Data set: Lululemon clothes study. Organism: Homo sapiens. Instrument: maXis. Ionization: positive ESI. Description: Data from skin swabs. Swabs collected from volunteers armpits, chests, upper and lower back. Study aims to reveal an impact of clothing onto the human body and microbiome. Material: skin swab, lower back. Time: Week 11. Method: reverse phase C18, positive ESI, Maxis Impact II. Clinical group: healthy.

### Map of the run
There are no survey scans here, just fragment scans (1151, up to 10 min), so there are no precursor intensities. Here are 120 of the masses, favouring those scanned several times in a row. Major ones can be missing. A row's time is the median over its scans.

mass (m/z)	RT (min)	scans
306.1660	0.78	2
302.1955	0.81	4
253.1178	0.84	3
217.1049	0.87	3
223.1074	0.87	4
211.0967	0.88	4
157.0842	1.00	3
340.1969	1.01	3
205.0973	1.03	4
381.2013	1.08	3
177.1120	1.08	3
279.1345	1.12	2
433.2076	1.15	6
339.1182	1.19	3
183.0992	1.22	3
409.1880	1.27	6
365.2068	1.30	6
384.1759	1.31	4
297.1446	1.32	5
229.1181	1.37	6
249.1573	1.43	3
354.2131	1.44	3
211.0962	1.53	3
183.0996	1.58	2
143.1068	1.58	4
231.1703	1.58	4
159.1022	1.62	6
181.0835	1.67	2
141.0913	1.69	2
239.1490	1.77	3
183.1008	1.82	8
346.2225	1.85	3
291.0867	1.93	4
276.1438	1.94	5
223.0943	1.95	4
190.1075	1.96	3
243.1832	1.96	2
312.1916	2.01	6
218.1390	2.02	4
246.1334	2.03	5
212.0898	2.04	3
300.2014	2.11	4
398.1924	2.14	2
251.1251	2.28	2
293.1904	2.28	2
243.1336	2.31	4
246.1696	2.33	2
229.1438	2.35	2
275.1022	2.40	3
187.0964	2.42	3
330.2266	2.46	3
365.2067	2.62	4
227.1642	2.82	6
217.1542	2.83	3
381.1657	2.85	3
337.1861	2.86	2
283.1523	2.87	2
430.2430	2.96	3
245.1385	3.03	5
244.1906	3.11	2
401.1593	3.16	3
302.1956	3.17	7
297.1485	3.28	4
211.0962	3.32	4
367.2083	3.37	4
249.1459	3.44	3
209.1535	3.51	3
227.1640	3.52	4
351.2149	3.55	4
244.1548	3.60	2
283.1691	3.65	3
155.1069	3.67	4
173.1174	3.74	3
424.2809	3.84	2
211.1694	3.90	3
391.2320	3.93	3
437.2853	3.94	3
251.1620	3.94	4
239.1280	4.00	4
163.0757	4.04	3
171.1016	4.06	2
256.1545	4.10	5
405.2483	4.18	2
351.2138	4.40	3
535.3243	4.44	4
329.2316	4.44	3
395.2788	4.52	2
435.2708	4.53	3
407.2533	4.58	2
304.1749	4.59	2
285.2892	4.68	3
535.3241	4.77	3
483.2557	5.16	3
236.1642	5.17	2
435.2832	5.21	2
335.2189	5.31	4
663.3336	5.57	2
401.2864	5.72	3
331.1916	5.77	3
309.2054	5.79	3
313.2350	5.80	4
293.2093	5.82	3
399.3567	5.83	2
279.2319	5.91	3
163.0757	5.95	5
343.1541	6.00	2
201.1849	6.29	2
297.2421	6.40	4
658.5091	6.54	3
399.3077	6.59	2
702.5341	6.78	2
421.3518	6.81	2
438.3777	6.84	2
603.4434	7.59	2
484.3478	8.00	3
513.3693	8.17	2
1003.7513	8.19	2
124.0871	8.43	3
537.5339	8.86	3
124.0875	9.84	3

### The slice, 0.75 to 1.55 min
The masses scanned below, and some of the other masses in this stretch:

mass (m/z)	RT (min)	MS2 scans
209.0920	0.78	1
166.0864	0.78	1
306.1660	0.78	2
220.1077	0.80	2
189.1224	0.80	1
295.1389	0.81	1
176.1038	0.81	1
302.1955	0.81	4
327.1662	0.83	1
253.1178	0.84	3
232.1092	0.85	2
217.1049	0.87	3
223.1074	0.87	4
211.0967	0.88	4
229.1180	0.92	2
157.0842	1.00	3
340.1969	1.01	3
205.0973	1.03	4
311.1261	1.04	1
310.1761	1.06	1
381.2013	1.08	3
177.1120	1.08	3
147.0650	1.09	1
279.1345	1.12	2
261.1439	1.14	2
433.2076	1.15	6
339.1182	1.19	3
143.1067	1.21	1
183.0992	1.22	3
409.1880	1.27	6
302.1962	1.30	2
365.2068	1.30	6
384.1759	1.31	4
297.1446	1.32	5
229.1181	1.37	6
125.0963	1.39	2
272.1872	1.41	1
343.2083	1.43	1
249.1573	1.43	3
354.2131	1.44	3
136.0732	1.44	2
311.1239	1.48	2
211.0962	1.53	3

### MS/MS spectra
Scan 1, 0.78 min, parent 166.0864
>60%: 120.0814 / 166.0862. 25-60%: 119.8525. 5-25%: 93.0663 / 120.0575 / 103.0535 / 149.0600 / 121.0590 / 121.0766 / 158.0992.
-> Ion formula C9H12NO2+; adduct and structure open.
Peak formulas, by exact mass:
166.0862 = C9H12NO2+ precursor
149.0600 = C9H9O2+ (loss of NH3)
120.0814 = C8H10N+ (loss of CH2O2)
103.0535 = C8H7+ (loss of CH5NO2)
Chance of each structure:
Cinnamic acid, O=C(O)C=Cc1ccccc1 as [M+NH4]+ (27%)
Phenylalanine, NC(Cc1ccccc1)C(=O)O as [M+H]+ (9%)
something else (64%)

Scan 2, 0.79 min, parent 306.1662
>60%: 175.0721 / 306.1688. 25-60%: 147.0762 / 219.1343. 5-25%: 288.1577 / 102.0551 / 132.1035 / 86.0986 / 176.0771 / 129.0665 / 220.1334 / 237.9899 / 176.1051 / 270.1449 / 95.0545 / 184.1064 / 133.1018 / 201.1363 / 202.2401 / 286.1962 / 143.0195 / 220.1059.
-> Likely formula C12H23N3O6 ([M+H]+, ion C12H24N3O6+).
Peak formulas, by exact mass:
306.1688 = C12H24N3O6+ precursor
288.1577 = C12H22N3O5+ (loss of H2O)
270.1449 = C12H20N3O4+ (loss of 2 H2O)
219.1343 = C9H19N2O4+ (loss of C3H5NO2)
184.1064 = C8H14N3O2+
175.0721 = C6H11N2O4+
147.0762 = C5H11N2O3+
133.1018 = C10H13+
132.1035 = C6H14NO2+
129.0665 = C5H9N2O2+
102.0551 = C4H8NO2+

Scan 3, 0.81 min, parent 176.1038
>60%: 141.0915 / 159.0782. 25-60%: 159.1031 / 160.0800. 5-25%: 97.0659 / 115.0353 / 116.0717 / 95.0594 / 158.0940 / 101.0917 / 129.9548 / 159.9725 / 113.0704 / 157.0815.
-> Likely Citrulline, NC(=O)NCCCC(N)C(=O)O (C6H13N3O3, [M+H]+). Class: Carboxylic acids and derivatives.
Peak formulas, by exact mass:
159.0782 = C6H11N2O3+ (loss of NH3)
158.0940 = C6H12N3O2+ (loss of H2O)
116.0717 = C5H10NO2+ (*CCCC(N)C(=O)O)
113.0704 = C5H9N2O+ (loss of CH5NO2)
95.0594 = C5H7N2+
Chance of each structure for C6H13N3O3 [M+H]+:
Citrulline, NC(=O)NCCCC(N)C(=O)O (70%)
something else (30%)

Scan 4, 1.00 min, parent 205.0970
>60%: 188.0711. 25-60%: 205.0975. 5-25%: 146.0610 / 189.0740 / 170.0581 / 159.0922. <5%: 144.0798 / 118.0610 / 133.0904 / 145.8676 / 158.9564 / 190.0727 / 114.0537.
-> C11H12N2O2, [M+H]+: Tryptophan or an isomer (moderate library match). NC(Cc1c[nH]c2ccccc12)C(=O)O Could also be O=C(O)CNCc1c[nH]c2ccccc12.
Peak formulas, by exact mass:
205.0975 = C11H13N2O2+ precursor
188.0711 = C11H10NO2+ (loss of NH3)
159.0922 = C10H11N2+ (loss of CH2O2)
146.0610 = C9H8NO+ (loss of C2H5NO)
144.0798 = C10H10N+ (loss of CH3NO2)

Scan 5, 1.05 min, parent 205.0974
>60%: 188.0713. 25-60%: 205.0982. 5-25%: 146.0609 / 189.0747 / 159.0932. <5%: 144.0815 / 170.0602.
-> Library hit: Tryptophan; C11H12N2O2; [M+H]+; NC(Cc1c[nH]c2ccccc12)C(=O)O. The isomer O=C(O)CNCc1c[nH]c2ccccc12 fits about as well. (Organoheterocyclic compounds > Indoles and derivatives).
Peak formulas, by exact mass:
205.0982 = C11H13N2O2+ precursor
188.0713 = C11H10NO2+ (loss of NH3)
170.0602 = C11H8NO+ (loss of H2O + NH3)
159.0932 = C10H11N2+ (loss of CH2O2)
146.0609 = C9H8NO+ (loss of C2H5NO)
144.0815 = C10H10N+ (loss of CH3NO2)

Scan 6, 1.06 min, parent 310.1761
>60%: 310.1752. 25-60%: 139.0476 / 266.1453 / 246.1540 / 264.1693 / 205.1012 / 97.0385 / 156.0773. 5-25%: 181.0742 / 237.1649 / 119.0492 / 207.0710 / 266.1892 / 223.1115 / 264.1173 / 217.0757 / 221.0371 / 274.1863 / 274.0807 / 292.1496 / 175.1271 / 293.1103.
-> Mass differences fit CO2 to 266.1892, CH2O2 to 264.1693. Formula: undetermined. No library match.

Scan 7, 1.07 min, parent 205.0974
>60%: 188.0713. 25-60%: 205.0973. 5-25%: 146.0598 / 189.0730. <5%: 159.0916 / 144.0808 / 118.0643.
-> C11H12N2O2, seen as [M+H]+. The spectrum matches Tryptophan, C(=O)(O)C(N)Cc1c[nH]c2ccccc12 (MSI level 2). Alternative with the same formula: O=C(O)CNCc1c[nH]c2ccccc12.
Peak formulas, by exact mass:
205.0973 = C11H13N2O2+ precursor
188.0713 = C11H10NO2+ (loss of NH3)
159.0916 = C10H11N2+ (loss of CH2O2)
146.0598 = C9H8NO+ (loss of C2H5NO)
144.0808 = C10H10N+ (loss of CH3NO2)
118.0643 = C8H8N+ (loss of C3H5NO2)

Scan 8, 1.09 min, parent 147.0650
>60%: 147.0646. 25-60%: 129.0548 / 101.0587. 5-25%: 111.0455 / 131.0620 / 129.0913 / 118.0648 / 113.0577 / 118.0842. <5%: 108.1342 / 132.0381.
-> Mass differences fit H2O to 129.0548, CH2O2 to 101.0587. Formula: undetermined. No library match.

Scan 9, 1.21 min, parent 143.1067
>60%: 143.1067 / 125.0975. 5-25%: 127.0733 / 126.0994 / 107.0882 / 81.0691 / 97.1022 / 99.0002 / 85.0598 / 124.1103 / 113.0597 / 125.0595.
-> Likely formula C8H14O2 ([M+H]+, ion C8H15O2+).
Peak formulas, by exact mass:
143.1067 = C8H15O2+ precursor
125.0975 = C8H13O+ (loss of H2O)
113.0597 = C6H9O2+ (loss of C2H6)
97.1022 = C7H13+ (loss of CH2O2)
81.0691 = C6H9+ (loss of C2H6O2)
Chance of each structure for C8H14O2 [M+H]+:
CCCC1CCCC(=O)O1 (39%)
3-methylidenecycloheptane-1,2-diol, C=C1CCCCC(O)C1O (10%)
3-ethyl-6-methyl-2,5-dioxabicyclo[2.2.1]heptane, CCC1OC2CC1OC2C (4%)
gamma-Octanolactone, CCCCC1CCC(=O)O1 (3%)
something else (44%)

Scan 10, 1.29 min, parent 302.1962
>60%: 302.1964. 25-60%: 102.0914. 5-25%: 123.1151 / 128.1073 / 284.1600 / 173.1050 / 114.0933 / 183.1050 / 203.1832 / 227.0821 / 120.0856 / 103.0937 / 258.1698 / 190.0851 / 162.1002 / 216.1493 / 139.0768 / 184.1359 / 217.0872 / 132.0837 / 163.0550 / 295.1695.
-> [M+H]+ of C15H27NO5; best candidate, uncertain: CC1(C)CC(OC(=O)CCC(=O)O)CC(C)(C)N1CCO. This scan alone may not settle the call.
Peak formulas, by exact mass:
302.1964 = C15H28NO5+ precursor
258.1698 = C13H24NO4+ (loss of C2H4O)
139.0768 = C8H11O2+
128.1073 = C7H14NO+
123.1151 = C9H15+
114.0933 = C6H12NO+
102.0914 = C5H12NO+
Chance of each structure for C15H27NO5 [M+H]+:
CC1(C)CC(OC(=O)CCC(=O)O)CC(C)(C)N1CCO (60%)
CC1(C)CC(O)CC(C)(C)N1CCOC(=O)CCC(=O)O (4%)
CCON1C(C)(C)CC(OC(=O)CCC(=O)O)CC1(C)C (3%)
CC(O)N1C(C)(C)CC(OC(=O)CCC(=O)O)CC1(C)C (3%)
something else (30%)

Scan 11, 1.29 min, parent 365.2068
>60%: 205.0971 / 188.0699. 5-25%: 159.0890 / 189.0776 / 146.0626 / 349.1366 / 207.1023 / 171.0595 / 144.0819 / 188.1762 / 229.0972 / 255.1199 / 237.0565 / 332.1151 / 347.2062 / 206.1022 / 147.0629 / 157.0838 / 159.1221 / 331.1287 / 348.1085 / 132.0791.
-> Tentative composition C19H29N2O5+.
Peak formulas, by exact mass:
255.1199 = C13H19O5+
205.0971 = C11H13N2O2+
189.0776 = C8H13O5+
188.0699 = C11H10NO2+
144.0819 = C10H10N+
132.0791 = C9H10N+

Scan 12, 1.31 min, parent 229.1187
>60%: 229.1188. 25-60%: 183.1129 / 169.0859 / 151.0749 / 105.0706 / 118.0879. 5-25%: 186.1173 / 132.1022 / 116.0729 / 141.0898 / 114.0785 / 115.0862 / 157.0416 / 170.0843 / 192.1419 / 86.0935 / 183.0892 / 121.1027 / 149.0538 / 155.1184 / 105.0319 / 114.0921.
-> Tentative composition C10H17N2O4+. This scan alone may not settle the call.
Peak formulas, by exact mass:
229.1188 = C10H17N2O4+ precursor
183.1129 = C9H15N2O2+ (loss of CH2O2)
169.0859 = C9H13O3+ (loss of CH4N2O)
155.1184 = C8H15N2O+ (loss of C2H2O3)
151.0749 = C9H11O2+ (loss of CH6N2O2)
149.0538 = C4H9N2O4+ (loss of C6H8)
141.0898 = C8H13O2+ (loss of C2H4N2O2)
132.1022 = C6H14NO2+ (loss of C4H3NO2)
121.1027 = C9H13+
118.0879 = C5H12NO2+
115.0862 = C5H11N2O+
114.0921 = C6H12NO+
105.0706 = C8H9+
105.0319 = C7H5O+

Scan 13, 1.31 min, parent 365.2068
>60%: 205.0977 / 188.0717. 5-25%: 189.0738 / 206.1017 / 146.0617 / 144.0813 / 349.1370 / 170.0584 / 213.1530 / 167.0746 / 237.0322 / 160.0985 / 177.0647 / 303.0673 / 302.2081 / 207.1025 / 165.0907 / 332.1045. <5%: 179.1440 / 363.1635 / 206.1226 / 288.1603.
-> Tentative formulas, best first: C19H29N2O5+ 0.15. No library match.

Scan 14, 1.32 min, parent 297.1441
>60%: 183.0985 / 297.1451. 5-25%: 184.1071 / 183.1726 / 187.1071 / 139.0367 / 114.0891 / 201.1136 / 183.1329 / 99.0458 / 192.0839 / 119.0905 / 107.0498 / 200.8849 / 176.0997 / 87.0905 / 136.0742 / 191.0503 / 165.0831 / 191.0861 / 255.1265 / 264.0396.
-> Small ions: 99.0458 C5H7O2+, 87.0905 C4H11N2+. Formula: undetermined. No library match.

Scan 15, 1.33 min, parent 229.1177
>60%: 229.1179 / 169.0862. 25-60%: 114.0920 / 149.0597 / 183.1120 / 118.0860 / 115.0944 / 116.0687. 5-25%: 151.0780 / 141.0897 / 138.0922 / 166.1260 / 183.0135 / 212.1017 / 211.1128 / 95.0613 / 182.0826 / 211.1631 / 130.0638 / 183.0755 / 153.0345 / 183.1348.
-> Likely formula C10H16N2O4 ([M+H]+, ion C10H17N2O4+). This scan alone may not settle the call.
Peak formulas, by exact mass:
229.1179 = C10H17N2O4+ precursor
183.1120 = C9H15N2O2+ (loss of CH2O2)
183.0755 = C8H11N2O3+ (loss of C2H6O)
182.0826 = C9H12NO3+ (loss of CH5NO)
169.0862 = C9H13O3+ (loss of CH4N2O)
149.0597 = C9H9O2+
141.0897 = C8H13O2+ (loss of C2H4N2O2)
138.0922 = C8H12NO+ (loss of C2H5NO3)
130.0638 = C9H8N+
118.0860 = C5H12NO2+
114.0920 = C6H12NO+
95.0613 = C5H7N2+
Chance of each structure for C10H16N2O4 [M+H]+:
Pyroglutamylvaline, CC(C)C(NC(=O)C1CCC(=O)N1)C(=O)O (41%)
something else (59%)

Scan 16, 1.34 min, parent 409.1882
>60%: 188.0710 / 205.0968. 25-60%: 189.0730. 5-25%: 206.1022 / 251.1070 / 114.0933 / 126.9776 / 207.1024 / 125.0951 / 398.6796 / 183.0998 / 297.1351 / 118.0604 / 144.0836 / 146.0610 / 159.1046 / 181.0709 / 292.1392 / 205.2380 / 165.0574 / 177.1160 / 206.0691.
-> Tentative composition C22H25N4O4+. This scan alone may not settle the call.
Peak formulas, by exact mass:
297.1351 = C16H17N4O2+
251.1070 = C17H15O2+
207.1024 = C12H15O3+
205.0968 = C11H13N2O2+
188.0710 = C11H10NO2+
181.0709 = C7H9N4O2+
146.0610 = C9H8NO+
125.0951 = C8H13O+
118.0604 = C3H8N3O2+
114.0933 = C6H12NO+

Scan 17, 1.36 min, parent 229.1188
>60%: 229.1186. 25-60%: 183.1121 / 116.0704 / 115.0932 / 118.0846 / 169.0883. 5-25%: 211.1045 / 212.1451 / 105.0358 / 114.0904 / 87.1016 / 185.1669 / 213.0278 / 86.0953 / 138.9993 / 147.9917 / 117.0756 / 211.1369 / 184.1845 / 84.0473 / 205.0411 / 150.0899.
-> Tentative composition C10H17N2O4+.

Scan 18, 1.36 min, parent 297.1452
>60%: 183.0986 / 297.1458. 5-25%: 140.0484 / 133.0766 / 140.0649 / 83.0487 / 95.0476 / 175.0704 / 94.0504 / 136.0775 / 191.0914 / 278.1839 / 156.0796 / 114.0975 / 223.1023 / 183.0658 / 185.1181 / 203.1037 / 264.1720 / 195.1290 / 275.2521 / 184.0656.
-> Tentative formulas, best first: C14H21N2O5+ 0.14. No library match.

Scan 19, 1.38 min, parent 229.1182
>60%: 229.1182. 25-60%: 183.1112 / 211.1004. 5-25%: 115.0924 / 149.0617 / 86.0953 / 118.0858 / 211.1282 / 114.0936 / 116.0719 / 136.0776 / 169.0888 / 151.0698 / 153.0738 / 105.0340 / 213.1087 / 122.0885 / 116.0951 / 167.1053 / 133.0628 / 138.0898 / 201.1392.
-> Ion formula C10H17N2O4+; adduct and structure open. This scan alone may not settle the call.

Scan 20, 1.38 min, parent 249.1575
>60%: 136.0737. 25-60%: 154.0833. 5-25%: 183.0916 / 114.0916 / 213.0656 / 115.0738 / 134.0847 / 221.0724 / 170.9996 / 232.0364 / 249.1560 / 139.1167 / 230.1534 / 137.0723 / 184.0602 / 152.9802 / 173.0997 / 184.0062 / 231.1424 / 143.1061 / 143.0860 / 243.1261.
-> Ion formula C12H22N2NaO2+; adduct and structure open. This scan alone may not settle the call.
Peak formulas, by exact mass:
249.1560 = C12H22N2NaO2+ precursor
154.0833 = C6H13NNaO2+ (loss of C6H9N)
143.1061 = C8H15O2+
143.0860 = C11H11+
137.0723 = C7H9N2O+
136.0737 = C6H11NNaO+
115.0738 = C6H11O2+
114.0916 = C6H12NO+

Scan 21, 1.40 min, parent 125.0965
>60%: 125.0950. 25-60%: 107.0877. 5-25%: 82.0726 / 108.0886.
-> Ion formula C8H13O+; adduct and structure open. This scan alone may not settle the call.

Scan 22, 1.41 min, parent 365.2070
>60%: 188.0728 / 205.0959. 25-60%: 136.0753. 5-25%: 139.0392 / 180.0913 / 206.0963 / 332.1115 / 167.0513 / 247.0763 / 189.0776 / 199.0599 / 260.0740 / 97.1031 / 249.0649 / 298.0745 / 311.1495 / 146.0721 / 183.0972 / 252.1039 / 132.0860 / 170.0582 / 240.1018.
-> Small ions: 97.1031 C7H13+. Tentative formulas, best first: C19H29N2O5+ 0.09. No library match.

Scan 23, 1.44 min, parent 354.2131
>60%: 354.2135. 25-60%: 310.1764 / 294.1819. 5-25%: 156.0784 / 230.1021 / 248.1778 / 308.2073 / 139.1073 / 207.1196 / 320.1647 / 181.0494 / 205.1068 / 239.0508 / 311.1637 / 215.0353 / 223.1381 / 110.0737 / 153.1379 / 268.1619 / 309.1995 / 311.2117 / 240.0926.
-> Mass differences fit CH2O2 to 308.2073. Formula: undetermined. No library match.

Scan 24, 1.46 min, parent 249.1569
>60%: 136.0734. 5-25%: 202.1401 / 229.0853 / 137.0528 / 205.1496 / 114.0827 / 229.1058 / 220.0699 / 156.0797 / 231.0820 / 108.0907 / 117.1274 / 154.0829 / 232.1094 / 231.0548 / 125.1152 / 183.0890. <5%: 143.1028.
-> Ion formula C12H22N2NaO2+; adduct and structure open. This scan alone may not settle the call.
Peak formulas, by exact mass:
154.0829 = C6H13NNaO2+ (loss of C6H9N)
136.0734 = C6H11NNaO+
117.1274 = C7H17O+

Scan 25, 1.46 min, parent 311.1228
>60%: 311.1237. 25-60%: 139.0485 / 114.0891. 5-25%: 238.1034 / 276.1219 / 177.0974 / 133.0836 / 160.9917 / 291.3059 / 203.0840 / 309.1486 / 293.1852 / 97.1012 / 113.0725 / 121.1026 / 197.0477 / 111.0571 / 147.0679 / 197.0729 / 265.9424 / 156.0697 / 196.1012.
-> Small ions: 121.1026 C9H13+, 113.0725 C5H9N2O+, 111.0571 C5H7N2O+, 97.1012 C7H13+. Formula: undetermined. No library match.

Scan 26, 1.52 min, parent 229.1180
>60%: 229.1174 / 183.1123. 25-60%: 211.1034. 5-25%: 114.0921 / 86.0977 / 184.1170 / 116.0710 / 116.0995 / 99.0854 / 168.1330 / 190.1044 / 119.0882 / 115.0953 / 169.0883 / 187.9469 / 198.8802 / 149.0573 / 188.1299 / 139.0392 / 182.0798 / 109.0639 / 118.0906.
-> Tentative composition C10H17N2O4+.

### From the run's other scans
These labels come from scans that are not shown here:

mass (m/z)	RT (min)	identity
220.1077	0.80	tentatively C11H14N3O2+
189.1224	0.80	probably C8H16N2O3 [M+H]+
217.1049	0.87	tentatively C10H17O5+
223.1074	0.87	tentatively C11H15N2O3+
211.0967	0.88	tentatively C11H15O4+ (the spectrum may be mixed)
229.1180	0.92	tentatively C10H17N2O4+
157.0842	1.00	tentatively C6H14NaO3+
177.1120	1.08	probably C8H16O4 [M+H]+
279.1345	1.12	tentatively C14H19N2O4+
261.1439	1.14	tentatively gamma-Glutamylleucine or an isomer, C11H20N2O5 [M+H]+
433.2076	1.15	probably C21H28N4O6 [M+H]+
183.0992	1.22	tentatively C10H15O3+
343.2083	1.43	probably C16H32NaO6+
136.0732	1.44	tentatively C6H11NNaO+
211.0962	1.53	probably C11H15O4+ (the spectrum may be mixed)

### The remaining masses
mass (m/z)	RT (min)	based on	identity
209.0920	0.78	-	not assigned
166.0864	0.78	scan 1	C9H12NO2+
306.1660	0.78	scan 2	probably C12H23N3O6 [M+H]+
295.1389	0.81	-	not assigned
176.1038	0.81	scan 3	likely Citrulline, C6H13N3O3 [M+H]+
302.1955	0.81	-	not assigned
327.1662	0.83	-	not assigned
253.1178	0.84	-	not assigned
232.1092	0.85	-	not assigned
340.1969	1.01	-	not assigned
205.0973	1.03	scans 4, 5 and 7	putatively Tryptophan or an isomer, C11H12N2O2 [M+H]+
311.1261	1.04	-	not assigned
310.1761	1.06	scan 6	not assigned
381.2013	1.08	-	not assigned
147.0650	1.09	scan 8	not assigned
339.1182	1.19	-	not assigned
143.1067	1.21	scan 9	probably C8H14O2 [M+H]+
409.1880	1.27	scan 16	tentatively C22H25N4O4+
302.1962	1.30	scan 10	tentatively CC1(C)CC(OC(=O)CCC(=O)O)CC(C)(C)N1CCO, C15H27NO5 [M+H]+, usually a lab contaminant
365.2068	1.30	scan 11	tentatively C19H29N2O5+
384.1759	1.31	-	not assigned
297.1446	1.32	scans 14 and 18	not assigned
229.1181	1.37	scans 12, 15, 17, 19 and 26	probably C10H16N2O4 [M+H]+
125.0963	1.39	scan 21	probably C8H13O+
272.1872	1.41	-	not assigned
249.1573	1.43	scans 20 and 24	probably C12H22N2NaO2+
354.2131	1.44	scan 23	not assigned
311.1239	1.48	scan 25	not assigned